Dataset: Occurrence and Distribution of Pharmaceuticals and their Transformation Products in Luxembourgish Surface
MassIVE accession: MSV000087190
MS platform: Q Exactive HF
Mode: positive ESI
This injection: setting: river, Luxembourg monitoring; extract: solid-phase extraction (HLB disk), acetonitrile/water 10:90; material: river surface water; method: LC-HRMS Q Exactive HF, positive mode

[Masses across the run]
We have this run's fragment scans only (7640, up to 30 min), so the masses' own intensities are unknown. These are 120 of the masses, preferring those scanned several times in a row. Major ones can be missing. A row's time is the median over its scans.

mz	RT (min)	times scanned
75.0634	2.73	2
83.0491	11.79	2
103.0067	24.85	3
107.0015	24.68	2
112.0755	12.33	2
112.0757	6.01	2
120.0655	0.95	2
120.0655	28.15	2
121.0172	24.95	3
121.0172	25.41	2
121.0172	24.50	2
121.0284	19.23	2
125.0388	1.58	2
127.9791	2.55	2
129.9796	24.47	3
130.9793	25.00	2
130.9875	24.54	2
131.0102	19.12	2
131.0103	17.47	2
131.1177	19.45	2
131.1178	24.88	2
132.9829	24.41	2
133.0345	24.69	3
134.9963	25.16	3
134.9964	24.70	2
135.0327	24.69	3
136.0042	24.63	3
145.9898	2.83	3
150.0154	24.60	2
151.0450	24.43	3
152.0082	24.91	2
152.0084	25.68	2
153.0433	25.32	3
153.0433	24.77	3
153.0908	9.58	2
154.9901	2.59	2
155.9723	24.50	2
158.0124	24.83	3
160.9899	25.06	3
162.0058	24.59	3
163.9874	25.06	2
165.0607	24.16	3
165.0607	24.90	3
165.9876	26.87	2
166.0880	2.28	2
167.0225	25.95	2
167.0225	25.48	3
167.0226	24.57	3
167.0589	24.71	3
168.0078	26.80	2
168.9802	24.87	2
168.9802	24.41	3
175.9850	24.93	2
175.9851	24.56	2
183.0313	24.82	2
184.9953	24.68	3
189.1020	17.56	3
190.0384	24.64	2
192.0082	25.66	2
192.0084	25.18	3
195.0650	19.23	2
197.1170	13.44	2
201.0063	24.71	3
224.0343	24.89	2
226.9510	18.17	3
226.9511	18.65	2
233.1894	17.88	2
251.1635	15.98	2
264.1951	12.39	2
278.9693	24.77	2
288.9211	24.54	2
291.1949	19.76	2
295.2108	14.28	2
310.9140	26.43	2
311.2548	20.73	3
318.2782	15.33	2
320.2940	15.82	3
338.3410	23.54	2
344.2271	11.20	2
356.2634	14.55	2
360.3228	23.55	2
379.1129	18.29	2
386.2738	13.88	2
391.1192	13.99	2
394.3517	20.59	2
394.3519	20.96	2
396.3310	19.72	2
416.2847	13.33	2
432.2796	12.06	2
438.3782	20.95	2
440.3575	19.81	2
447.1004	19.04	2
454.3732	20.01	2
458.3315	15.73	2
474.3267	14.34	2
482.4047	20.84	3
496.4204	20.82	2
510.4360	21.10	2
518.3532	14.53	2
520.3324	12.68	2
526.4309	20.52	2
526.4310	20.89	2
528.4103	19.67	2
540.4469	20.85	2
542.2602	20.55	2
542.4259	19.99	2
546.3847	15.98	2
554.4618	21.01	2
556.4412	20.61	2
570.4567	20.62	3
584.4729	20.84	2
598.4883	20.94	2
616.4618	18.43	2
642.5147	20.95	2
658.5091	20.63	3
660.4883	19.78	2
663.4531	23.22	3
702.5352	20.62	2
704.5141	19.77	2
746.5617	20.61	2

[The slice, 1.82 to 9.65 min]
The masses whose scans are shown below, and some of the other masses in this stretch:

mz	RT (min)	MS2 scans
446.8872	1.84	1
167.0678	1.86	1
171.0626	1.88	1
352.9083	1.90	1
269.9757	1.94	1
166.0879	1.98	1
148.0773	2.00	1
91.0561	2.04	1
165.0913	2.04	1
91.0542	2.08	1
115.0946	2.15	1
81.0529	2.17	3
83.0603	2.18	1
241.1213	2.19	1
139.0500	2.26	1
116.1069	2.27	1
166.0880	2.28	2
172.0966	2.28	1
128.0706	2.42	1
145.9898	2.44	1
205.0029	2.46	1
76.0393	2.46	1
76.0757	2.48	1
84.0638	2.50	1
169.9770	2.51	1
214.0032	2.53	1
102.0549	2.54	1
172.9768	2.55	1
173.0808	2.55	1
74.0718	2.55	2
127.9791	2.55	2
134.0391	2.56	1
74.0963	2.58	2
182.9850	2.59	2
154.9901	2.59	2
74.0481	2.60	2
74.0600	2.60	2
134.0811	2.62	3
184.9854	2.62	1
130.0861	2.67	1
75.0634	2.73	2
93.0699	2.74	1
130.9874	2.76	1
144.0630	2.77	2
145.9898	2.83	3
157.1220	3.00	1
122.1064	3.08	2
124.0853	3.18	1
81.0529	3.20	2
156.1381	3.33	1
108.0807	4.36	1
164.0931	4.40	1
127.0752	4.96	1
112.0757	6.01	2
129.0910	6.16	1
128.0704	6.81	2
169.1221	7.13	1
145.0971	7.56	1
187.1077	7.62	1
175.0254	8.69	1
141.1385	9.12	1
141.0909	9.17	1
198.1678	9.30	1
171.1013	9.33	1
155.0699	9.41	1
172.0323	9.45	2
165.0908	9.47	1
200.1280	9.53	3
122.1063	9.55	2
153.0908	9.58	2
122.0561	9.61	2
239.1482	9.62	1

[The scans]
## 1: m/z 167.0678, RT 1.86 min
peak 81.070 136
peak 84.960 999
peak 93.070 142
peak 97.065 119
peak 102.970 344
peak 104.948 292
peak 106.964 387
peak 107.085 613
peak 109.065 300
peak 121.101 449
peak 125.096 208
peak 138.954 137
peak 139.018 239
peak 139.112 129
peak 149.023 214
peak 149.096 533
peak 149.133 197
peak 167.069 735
Fragments with one fitting formula: 81.070 C6H9+.

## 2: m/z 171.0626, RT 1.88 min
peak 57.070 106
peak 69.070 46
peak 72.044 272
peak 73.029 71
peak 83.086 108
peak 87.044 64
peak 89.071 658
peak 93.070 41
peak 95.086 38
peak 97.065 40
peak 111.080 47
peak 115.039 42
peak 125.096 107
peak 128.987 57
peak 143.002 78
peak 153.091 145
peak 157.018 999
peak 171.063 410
Tentative composition C6H12NaO4+. The call may need more than this one scan.

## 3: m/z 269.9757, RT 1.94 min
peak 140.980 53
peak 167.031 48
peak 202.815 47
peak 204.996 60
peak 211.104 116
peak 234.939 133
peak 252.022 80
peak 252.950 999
Mass differences fit NH3 to 252.950, H2O + NH3 to 234.939.

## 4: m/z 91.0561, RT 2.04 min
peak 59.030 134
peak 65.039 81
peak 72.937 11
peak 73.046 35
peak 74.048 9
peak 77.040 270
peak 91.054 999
Mass differences fit H2O to 73.046, CH4O to 59.030. Fragments with one fitting formula: 65.039 C5H5+.

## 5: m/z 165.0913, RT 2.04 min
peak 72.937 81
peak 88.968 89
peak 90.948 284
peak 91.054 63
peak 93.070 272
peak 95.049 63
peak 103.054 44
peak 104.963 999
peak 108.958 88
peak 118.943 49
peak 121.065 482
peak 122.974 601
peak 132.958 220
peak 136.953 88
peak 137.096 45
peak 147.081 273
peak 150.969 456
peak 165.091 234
Tentative composition C10H13O2+. Much of the strong signal is not assigned to this ion.

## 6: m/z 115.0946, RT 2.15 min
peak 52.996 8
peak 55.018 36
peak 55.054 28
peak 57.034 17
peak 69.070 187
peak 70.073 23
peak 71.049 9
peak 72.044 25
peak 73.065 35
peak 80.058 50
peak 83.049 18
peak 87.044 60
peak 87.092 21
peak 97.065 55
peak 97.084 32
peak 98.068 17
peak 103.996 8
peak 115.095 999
Mass differences fit H2O to 97.084, H2O + NH3 to 80.058.

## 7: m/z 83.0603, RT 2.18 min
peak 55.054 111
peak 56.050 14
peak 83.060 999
Ion C4H7N2+, likely [M+H]+ of C4H6N2; structure open.

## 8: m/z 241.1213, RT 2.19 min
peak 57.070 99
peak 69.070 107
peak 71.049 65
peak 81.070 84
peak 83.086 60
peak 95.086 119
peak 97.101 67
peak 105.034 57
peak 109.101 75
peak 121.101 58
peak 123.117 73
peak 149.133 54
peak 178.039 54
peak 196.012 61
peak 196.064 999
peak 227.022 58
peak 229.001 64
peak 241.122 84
Tentative composition C16H17O2+. This scan alone may not settle the call. Much of the strong signal is not assigned to this ion.

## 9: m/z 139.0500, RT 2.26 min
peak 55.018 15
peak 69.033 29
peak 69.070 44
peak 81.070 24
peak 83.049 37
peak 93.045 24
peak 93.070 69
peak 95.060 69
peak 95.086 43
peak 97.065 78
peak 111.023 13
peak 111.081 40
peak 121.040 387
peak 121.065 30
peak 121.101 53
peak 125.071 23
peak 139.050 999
[M+H]+ of C6H6N2O2; best candidate, uncertain: Urocanic acid, O=C(O)C=Cc1cnc[nH]1.
Chance of each structure for C6H6N2O2 [M+H]+:
62% Urocanic acid, O=C(O)C=Cc1cnc[nH]1
38% not listed
Annotated peaks:
139.050 precursor
121.040 C6H5N2O+
95.060 C5H7N2+
93.045 C5H5N2+
83.049 C5H7O+
69.033 C4H5O+

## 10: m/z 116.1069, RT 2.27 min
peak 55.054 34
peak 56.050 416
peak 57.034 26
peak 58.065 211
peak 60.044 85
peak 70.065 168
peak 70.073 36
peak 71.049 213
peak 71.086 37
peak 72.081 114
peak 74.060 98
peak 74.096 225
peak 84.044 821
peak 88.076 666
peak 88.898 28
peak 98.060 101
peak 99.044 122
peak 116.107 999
The ion is C6H14NO+.
Annotated peaks:
116.107 precursor
88.076 C4H10NO+
74.096 C4H12N+
74.060 C3H8NO+
72.081 C4H10N+
71.086 C5H11+
71.049 C4H7O+
70.065 C4H8N+
60.044 C2H6NO+
58.065 C3H8N+
56.050 C3H6N+
55.054 C4H7+

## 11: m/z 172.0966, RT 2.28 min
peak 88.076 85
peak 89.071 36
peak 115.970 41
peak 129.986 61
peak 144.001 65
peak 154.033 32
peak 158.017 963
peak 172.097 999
The ion is C8H14NO3+. Possibly formed in the source.

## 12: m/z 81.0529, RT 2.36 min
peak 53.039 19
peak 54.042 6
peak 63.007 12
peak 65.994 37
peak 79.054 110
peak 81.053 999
Tentative composition C5H6N+. The selected precursor is its M+1 isotope peak.

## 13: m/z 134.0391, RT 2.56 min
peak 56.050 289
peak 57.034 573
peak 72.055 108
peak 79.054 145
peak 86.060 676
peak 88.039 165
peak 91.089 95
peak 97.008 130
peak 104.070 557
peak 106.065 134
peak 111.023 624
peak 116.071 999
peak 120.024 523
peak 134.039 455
Fragments with one fitting formula: 72.055 C2H6N3+, 57.034 C3H5O+, 56.050 C3H6N+.

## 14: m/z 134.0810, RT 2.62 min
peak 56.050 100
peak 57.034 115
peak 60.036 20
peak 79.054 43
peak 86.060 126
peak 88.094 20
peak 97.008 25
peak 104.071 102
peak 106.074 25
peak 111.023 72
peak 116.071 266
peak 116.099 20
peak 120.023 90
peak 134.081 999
Mass differences fit H2O to 116.071, CH2O to 104.071. Ranked ion formulas (unconfirmed): C5H12NO3+ 0.95. If right, neutral C5H11NO3, [M+H]+. Assuming C5H12NO3+: fragment formulas: 116.071 C5H10NO2+, 104.071 C4H10NO2+, 86.060 C4H8NO+, 57.034 C3H5O+, 56.050 C3H6N+.

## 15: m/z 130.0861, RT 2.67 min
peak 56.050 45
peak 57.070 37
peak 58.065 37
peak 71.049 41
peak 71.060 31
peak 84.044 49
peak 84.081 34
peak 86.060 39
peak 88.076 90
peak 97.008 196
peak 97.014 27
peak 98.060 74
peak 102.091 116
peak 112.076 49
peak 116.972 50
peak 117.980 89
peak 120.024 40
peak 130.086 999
The ion is C6H12NO2+.
Annotated peaks:
130.086 precursor
112.076 C6H10NO+
102.091 C5H12NO+
98.060 C5H8NO+
88.076 C4H10NO+
86.060 C4H8NO+
84.081 C5H10N+
84.044 C4H6NO+
71.049 C4H7O+
58.065 C3H8N+
57.070 C4H9+
56.050 C3H6N+

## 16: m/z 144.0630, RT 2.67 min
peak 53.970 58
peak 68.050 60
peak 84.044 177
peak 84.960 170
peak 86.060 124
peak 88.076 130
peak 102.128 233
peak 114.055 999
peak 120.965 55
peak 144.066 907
Fragments with one fitting formula: 88.076 C4H10NO+.

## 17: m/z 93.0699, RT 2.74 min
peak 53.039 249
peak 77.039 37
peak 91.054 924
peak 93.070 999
The ion is C7H9+.

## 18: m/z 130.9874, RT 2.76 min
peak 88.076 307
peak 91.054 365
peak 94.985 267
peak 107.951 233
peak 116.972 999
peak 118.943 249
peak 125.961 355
Likely inorganic or metal-containing ion. This scan alone may not settle the call.

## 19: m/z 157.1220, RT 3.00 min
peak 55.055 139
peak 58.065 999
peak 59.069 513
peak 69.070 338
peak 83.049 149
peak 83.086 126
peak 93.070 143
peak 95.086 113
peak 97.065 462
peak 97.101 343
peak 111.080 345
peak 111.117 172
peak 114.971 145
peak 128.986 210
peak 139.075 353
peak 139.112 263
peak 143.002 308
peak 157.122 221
Ion C9H17O2+, likely [M+H]+ of C9H16O2; structure open.
Annotated peaks:
157.122 precursor
139.112 C9H15O+
111.117 C8H15+
111.080 C7H11O+
97.101 C7H13+
97.065 C6H9O+
95.086 C7H11+
93.070 C7H9+
83.086 C6H11+
83.049 C5H7O+
69.070 C5H9+
55.055 C4H7+

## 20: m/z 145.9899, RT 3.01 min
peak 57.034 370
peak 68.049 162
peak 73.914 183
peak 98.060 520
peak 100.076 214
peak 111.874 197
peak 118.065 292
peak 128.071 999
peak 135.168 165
Unassigned.

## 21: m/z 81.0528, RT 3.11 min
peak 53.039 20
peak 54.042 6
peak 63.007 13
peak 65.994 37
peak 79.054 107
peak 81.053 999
Tentative composition C5H6N+. The selected precursor is its M+1 isotope peak.

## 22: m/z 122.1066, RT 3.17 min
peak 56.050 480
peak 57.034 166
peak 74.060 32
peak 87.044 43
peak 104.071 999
Unassigned.

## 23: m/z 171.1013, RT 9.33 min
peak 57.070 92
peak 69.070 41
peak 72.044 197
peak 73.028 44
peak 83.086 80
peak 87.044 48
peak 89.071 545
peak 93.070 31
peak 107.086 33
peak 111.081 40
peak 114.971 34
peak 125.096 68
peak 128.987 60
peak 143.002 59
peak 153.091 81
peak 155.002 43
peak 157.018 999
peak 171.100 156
Fragments with one fitting formula: 83.086 C6H11+, 57.070 C4H9+.

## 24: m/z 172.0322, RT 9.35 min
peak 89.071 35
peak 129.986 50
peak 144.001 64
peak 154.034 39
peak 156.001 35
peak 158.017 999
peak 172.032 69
Likely metal adduct ion.

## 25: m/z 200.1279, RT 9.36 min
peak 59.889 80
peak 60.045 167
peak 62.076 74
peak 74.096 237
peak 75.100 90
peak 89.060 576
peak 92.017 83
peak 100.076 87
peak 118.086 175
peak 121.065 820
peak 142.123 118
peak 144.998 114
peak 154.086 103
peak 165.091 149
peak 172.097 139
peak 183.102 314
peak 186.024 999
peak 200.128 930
The ion is C10H18NO3+.
Annotated peaks:
200.128 precursor
183.102 C10H15O3+
172.097 C8H14NO3+
165.091 C10H13O2+
154.086 C8H12NO2+
121.065 C8H9O+
89.060 C4H9O2+

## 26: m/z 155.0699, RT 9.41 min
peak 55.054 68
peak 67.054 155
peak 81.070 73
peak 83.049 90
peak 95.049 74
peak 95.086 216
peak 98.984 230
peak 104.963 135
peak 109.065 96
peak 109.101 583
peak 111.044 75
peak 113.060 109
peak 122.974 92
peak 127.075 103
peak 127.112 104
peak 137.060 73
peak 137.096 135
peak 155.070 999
Tentative composition C8H11O3+. Possibly formed in the source.

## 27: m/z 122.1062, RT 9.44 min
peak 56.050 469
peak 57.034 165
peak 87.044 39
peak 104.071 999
No annotation.

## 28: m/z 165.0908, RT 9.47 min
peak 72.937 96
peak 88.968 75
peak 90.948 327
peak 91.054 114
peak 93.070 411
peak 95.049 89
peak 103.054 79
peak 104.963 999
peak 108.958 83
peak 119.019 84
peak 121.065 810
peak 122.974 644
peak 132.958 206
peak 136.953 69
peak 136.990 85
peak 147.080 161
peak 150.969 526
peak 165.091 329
Tentative composition C10H13O2+. Much of the strong signal is not assigned to this ion.

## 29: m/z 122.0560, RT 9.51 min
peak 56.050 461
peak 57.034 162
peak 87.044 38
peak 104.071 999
Fragments with one fitting formula: 57.034 C3H5O+, 56.050 C3H6N+.

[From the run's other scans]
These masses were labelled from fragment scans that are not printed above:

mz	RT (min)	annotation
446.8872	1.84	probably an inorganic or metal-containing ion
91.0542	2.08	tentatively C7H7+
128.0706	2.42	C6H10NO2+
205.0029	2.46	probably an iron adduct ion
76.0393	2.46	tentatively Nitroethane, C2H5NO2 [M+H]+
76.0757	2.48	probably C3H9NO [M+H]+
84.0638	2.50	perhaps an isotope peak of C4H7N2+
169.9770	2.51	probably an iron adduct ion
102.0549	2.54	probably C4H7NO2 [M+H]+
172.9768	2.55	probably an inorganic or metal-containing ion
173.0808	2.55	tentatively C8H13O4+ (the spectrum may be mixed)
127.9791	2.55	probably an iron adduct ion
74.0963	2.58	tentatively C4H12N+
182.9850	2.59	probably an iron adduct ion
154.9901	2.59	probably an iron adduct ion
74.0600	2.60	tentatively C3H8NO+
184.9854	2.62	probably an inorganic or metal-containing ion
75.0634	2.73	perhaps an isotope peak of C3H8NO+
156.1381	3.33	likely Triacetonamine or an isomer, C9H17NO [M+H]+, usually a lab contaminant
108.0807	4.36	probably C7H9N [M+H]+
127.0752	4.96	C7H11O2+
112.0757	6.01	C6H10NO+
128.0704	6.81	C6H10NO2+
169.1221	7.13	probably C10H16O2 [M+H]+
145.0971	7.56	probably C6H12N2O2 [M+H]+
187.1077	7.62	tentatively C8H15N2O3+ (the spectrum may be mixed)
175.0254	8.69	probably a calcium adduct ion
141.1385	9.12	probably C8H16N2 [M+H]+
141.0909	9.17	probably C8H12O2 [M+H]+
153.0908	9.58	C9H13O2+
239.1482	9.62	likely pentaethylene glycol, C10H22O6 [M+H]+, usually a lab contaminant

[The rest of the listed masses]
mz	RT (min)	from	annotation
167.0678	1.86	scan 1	not assigned
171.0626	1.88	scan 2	tentatively C6H12NaO4+
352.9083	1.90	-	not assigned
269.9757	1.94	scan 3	not assigned
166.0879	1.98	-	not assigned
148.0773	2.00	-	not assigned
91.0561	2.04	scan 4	not assigned
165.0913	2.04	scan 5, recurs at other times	tentatively C10H13O2+ (the spectrum may be mixed) (perhaps background, or a peak's tail)
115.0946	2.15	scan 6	not assigned
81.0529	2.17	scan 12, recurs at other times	perhaps an isotope peak of C5H6N+ (perhaps background, or a peak's tail)
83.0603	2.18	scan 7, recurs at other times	probably C4H6N2 [M+H]+ (perhaps background, or a peak's tail)
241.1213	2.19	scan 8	tentatively C16H17O2+ (the spectrum may be mixed)
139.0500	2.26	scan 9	tentatively Urocanic acid, C6H6N2O2 [M+H]+
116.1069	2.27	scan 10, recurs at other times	C6H14NO+ (perhaps background, or a peak's tail)
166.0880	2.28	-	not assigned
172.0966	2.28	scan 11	probably C8H14NO3+
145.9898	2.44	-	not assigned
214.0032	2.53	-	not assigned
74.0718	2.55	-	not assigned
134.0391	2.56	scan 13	not assigned
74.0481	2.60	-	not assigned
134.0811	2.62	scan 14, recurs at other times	not assigned (perhaps background, or a peak's tail)
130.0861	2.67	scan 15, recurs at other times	C6H12NO2+ (perhaps background, or a peak's tail)
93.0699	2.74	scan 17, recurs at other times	probably C7H9+ (perhaps background, or a peak's tail)
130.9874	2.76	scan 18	probably an inorganic or metal-containing ion
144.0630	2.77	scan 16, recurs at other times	not assigned (perhaps background, or a peak's tail)
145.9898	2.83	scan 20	not assigned
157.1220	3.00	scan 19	probably C9H16O2 [M+H]+
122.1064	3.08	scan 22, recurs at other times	not assigned (perhaps background, or a peak's tail)
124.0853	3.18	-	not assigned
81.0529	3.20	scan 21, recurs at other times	perhaps an isotope peak of C5H6N+ (perhaps background, or a peak's tail)
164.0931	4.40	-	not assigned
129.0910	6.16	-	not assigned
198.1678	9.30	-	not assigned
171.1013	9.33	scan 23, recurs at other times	not assigned (perhaps background, or a peak's tail)
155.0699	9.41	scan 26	tentatively C8H11O3+
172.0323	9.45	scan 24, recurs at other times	probably a metal adduct ion (perhaps background, or a peak's tail)
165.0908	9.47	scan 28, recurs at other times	tentatively C10H13O2+ (the spectrum may be mixed) (perhaps background, or a peak's tail)
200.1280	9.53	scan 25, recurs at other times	C10H18NO3+ (perhaps background, or a peak's tail)
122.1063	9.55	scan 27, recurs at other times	not assigned (perhaps background, or a peak's tail)
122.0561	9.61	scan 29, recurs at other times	not assigned (perhaps background, or a peak's tail)